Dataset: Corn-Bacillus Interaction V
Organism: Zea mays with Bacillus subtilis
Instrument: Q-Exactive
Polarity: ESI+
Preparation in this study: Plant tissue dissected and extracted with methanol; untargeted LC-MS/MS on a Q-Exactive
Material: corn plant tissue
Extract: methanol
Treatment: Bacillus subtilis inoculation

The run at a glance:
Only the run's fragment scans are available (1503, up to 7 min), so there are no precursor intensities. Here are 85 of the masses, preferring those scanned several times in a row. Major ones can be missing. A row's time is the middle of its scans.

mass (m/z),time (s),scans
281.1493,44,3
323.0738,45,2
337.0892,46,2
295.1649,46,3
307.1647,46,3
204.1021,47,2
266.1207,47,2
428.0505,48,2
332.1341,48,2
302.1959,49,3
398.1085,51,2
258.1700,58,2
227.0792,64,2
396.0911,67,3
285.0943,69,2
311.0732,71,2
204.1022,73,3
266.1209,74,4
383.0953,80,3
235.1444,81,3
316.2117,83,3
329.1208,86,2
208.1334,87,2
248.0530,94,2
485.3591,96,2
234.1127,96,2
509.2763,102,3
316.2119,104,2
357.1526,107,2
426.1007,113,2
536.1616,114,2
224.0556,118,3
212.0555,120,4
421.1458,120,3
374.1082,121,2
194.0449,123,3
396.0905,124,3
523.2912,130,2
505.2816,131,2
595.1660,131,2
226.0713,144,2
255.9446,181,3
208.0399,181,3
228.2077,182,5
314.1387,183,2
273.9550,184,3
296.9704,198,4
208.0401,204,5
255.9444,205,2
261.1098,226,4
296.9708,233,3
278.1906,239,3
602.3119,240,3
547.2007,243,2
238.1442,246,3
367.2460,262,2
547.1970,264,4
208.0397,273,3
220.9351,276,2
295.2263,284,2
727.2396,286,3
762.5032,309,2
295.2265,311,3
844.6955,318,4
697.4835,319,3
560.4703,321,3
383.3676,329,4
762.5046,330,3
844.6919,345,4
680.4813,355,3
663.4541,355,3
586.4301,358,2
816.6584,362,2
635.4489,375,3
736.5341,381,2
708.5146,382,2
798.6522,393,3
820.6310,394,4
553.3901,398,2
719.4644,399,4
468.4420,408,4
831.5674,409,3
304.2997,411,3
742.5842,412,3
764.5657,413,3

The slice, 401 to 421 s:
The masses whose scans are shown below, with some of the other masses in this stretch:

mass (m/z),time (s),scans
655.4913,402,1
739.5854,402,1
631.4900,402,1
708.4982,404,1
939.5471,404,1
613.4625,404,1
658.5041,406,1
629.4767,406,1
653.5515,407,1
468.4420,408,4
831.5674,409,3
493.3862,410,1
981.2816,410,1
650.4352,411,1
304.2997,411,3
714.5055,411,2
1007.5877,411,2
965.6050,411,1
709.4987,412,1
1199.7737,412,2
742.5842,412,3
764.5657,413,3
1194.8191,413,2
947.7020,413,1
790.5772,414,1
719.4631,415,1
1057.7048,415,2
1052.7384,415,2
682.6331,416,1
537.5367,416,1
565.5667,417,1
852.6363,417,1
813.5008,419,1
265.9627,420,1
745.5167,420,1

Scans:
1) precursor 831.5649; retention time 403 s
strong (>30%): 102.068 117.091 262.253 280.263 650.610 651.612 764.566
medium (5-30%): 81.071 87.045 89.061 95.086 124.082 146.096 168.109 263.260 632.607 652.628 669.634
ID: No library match. Formula: undetermined. By mass alone: 146.096 C10H12N+, 117.091 C6H13O2+, 95.086 C7H11+, 89.061 C4H9O2+. Often a marker: 89.061 (polyethylene glycol unit); isomers are possible.

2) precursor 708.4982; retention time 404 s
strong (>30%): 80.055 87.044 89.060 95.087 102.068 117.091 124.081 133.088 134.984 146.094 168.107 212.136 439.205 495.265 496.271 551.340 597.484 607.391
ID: Tentative composition C40H71NO7P+. Another ion of the same compound would help confirm this. (p = 0.63).
Assigned peaks: 551.340 C30H50NO6P+• | 134.984 C3H4O4P+ | 117.091 C6H13O2+ | 95.087 C7H11+ | 87.044 C4H7O2+

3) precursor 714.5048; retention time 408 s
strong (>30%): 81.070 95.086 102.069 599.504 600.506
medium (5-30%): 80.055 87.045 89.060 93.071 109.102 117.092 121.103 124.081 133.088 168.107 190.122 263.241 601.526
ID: Ion formula C39H73NO8P+; adduct and structure open. (p = 0.90). Likely class: Glycerophospholipids. A better scan would help confirm this.
Assigned peaks: 190.122 C12H16NO+ | 95.086 C7H11+ | 93.071 C7H9+ | 87.045 C4H7O2+ | 81.070 C6H9+

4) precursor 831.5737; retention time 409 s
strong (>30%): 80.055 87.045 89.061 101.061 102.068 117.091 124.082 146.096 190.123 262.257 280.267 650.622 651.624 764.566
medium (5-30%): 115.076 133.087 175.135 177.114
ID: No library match. Formula: undetermined. By mass alone: 146.096 C10H12N+, 117.091 C6H13O2+, 89.061 C4H9O2+, 87.045 C4H7O2+. Often a marker: 89.061 (polyethylene glycol unit); isomers are possible.

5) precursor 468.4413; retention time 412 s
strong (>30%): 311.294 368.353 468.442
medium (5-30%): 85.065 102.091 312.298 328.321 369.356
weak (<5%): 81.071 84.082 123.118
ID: [M+H]+ of C29H57NO3; a weak lead is CCCCCCCCCCCCCCCCCC(=O)OCCN1C(C)(C)CC(O)CC1(C)C or something close to it. (p = 0.62). Likely class: Fatty Acyls.
Assigned peaks: 468.442 precursor | 368.353 C23H46NO2+ loss of C6H12O | 328.321 C20H42NO2+ loss of C9H16O | 311.294 C20H39O2+ loss of C9H19NO | 102.091 C5H12NO+ | 85.065 C5H9O+ | 84.082 C5H10N+ | 81.071 C6H9+

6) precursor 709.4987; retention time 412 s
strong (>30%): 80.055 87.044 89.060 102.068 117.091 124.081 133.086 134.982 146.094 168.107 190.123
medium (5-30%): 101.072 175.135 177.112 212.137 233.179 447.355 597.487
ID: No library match. Formula: undetermined. By mass alone: 133.086 C6H13O3+, 117.091 C6H13O2+, 89.060 C4H9O2+, 87.044 C4H7O2+. Often a marker: 133.086 (polyethylene glycol unit), 89.060 (polyethylene glycol unit); isomers are possible.

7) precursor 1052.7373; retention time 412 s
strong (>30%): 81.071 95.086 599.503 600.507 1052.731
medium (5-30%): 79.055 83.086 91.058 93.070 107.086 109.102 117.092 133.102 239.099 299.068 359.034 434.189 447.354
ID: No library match. Formula: undetermined. By mass alone: 133.102 C10H13+, 107.086 C8H11+, 95.086 C7H11+, 93.070 C7H9+, 83.086 C6H11+, 79.055 C6H7+.

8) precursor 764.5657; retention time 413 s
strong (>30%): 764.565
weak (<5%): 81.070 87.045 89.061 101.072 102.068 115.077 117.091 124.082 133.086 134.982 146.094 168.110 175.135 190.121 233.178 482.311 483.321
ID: Probably HexCer 36:2;O3, C42H79NO9, as [M+Na]+. A better scan would help confirm this. (p = 0.74).
Assigned peaks: 764.565 precursor | 483.321 C26H45NO7+• | 233.178 C15H23NO+• | 175.135 C12H17N+• | 146.094 C8H13NNa+ | 117.091 C6H13O2+ | 87.045 C4H7O2+ | 81.070 C6H9+

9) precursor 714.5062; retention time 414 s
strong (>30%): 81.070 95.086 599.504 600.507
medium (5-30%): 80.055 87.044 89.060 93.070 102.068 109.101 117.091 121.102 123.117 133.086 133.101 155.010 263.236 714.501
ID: Tentative composition C39H73NO8P+. (p = 0.83).
Assigned peaks: 714.501 precursor | 263.236 C18H31O+ | 155.010 C3H8O5P+ | 133.101 C10H13+ | 123.117 C9H15+ | 121.102 C9H13+ | 117.091 C6H13O2+ | 109.101 C8H13+ | 95.086 C7H11+ | 93.070 C7H9+ | 87.044 C4H7O2+ | 81.070 C6H9+

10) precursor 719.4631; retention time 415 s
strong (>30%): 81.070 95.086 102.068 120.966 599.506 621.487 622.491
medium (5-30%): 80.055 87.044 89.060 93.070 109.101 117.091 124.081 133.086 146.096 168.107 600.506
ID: Probably PA 36:4, C39H69O8P, as [M+Na]+. Another ion of the same compound would help confirm this. (p = 0.77).
Assigned peaks: 622.491 C39H67NaO4+• | 621.487 C39H66NaO4+ loss of H3PO4 | 117.091 C6H13O2+ | 109.101 C8H13+ | 95.086 C7H11+ | 93.070 C7H9+ | 87.044 C4H7O2+ | 81.070 C6H9+

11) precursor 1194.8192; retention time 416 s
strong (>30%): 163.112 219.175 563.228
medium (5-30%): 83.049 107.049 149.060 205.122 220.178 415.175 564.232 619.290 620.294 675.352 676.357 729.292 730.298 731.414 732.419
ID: Likely Antioxidant 1010, CC(C)(C)c1cc(CCC(=O)OCC(COC(=O)CCc2cc(C(C)(C)C)c(O)c(C(C)(C)C)c2)(COC(=O)CCc2cc(C(C)(C)C)c(O)c(C(C)(C)C)c2)COC(=O)CCc2cc(C(C)(C)C)c(O)c(C(C)(C)C)c2)cc(C(C)(C)C)c1O (C73H108O12, [M+NH4]+). (p = 0.83).
Ranked candidates for C73H108O12 [M+NH4]+: Antioxidant 1010, CC(C)(C)c1cc(CCC(=O)OCC(COC(=O)CCc2cc(C(C)(C)C)c(O)c(C(C)(C)C)c2)(COC(=O)CCc2cc(C(C)(C)C)c(O)c(C(C)(C)C)c2)COC(=O)CCc2cc(C(C)(C)C)c(O)c(C(C)(C)C)c2)cc(C(C)(C)C)c1O, p=83% | other, p=17%
Assigned peaks: 731.414 C44H59O9+ | 729.292 C41H45O12+ | 675.352 C40H51O9+ | 415.175 C23H27O7+ | 219.175 C15H23O+ (piece *Cc1cc(C(C)(C)C)c(O)c(C(C)(C)C)c1) | 205.122 C13H17O2+ | 163.112 C11H15O+ | 149.060 C9H9O2+ | 107.049 C7H7O+ hydroxybenzyl | 83.049 C5H7O+

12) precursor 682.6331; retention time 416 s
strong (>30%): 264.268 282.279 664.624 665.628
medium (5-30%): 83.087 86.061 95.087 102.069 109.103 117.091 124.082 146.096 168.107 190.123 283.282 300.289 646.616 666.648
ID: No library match. Candidate ion formulas, none certain: C42H84NO5+ 0.94. If right, neutral C42H83NO5, [M+H]+. Under C42H84NO5+: fragment formulas: 664.624 C42H82NO4+, 646.616 C42H80NO3+, 300.289 C18H38NO2+, 282.279 C18H36NO+, 264.268 C18H34N+, 190.123 C12H16NO+, 146.096 C10H12N+, 117.091 C6H13O2+, 86.061 C4H8NO+, 83.087 C6H11+. Mass differences fit H2O to 664.624.

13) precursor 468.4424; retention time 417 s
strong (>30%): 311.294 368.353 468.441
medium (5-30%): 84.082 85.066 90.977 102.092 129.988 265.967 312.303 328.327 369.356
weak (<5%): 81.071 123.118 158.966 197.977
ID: [M+H]+ of C29H57NO3; a weak lead is CCCCCCCCCCCCCCCCCC(=O)OCCN1C(C)(C)CC(O)CC1(C)C or something close to it. (p = 0.59). Likely class: Fatty Acyls.
Assigned peaks: 468.441 precursor | 368.353 C23H46NO2+ loss of C6H12O | 311.294 C20H39O2+ loss of C9H19NO | 123.118 C9H15+ | 102.092 C5H12NO+ | 85.066 C5H9O+ | 84.082 C5H10N+ | 81.071 C6H9+

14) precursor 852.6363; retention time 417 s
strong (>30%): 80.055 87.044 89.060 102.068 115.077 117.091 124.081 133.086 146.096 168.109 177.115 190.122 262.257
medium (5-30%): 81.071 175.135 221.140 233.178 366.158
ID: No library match. Formula: undetermined. By mass alone: 133.086 C6H13O3+, 117.091 C6H13O2+, 89.060 C4H9O2+, 87.044 C4H7O2+, 81.071 C6H9+. Often a marker: 133.086 (polyethylene glycol unit), 89.060 (polyethylene glycol unit); isomers are possible.

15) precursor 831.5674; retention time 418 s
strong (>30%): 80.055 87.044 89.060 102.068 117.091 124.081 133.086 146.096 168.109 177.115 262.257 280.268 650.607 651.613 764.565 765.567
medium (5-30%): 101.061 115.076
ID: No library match. Formula: undetermined. By mass alone: 146.096 C10H12N+, 133.086 C6H13O3+, 117.091 C6H13O2+, 89.060 C4H9O2+, 87.044 C4H7O2+. Often a marker: 133.086 (polyethylene glycol unit), 89.060 (polyethylene glycol unit); isomers are possible.

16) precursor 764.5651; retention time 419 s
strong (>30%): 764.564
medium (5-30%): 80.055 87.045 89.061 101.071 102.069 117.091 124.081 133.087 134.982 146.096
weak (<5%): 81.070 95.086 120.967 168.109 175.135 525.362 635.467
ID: Tentative composition C42H79NNaO9+. A better scan would help confirm this.

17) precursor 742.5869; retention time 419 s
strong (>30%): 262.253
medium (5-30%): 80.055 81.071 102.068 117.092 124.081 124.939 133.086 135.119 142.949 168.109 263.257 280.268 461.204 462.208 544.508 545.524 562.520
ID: Elutes with scan 8, and the two masses fit one molecule, C42H79NO9, as [M+Na]+ there and [M+H]+ here. Probably HexCer 36:2;O3, C42H79NO9, as [M+H]+. A better scan would help confirm this. (p = 0.80).
Assigned peaks: 562.520 C36H68NO3+ loss of C6H12O6 | 544.508 C36H66NO2+ loss of C6H14O7 | 262.253 C18H32N+ | 81.071 C6H9+

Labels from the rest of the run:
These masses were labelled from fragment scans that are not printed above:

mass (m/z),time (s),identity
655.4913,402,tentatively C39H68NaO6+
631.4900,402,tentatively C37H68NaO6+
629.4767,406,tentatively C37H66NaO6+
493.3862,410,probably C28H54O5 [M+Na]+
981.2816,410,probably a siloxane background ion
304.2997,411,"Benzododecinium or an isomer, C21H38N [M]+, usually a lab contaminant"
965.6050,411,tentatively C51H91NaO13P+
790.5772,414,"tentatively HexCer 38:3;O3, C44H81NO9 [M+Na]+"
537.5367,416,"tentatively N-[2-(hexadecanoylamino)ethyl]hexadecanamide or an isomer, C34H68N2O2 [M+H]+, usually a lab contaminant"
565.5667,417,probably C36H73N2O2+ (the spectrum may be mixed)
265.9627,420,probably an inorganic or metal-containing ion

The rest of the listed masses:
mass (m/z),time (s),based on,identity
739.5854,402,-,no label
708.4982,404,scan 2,tentatively C40H71NO7P+
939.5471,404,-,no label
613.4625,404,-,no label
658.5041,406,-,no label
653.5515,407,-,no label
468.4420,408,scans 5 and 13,"tentatively CCCCCCCCCCCCCCCCCC(=O)OCCN1C(C)(C)CC(O)CC1(C)C or an isomer, C29H57NO3 [M+H]+, usually a lab contaminant"
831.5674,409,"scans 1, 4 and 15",no label
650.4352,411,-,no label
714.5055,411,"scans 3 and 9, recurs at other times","probably C39H73NO8P+ (perhaps background, or a peak's tail)"
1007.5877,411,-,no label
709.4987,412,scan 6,no label
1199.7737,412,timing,"probably [M+Na]+ of the molecule that gives 1194.8191 (likely Antioxidant 1010), usually a lab contaminant"
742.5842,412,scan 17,"likely HexCer 36:2;O3, C42H79NO9 [M+H]+"
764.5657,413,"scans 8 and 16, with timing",probably [M+Na]+ of the molecule that gives 742.5842 (likely HexCer 36:2;O3)
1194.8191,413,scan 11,"likely Antioxidant 1010, C73H108O12 [M+NH4]+, usually a lab contaminant"
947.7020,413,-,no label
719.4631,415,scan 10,"likely PA 36:4, C39H69O8P [M+Na]+"
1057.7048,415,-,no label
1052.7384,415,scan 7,no label
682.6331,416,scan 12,no label
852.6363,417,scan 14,no label
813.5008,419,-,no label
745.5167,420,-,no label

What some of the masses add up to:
- At 412 s, 2 masses probably come from one molecule, likely HexCer 36:2;O3 (C42H79NO9): 742.5842 [M+H]+ and 764.5657 [M+Na]+.
- At 413 s, 2 masses probably come from one molecule, likely Antioxidant 1010 (C73H108O12), usually a lab contaminant: 1194.8191 [M+NH4]+ and 1199.7737 [M+Na]+.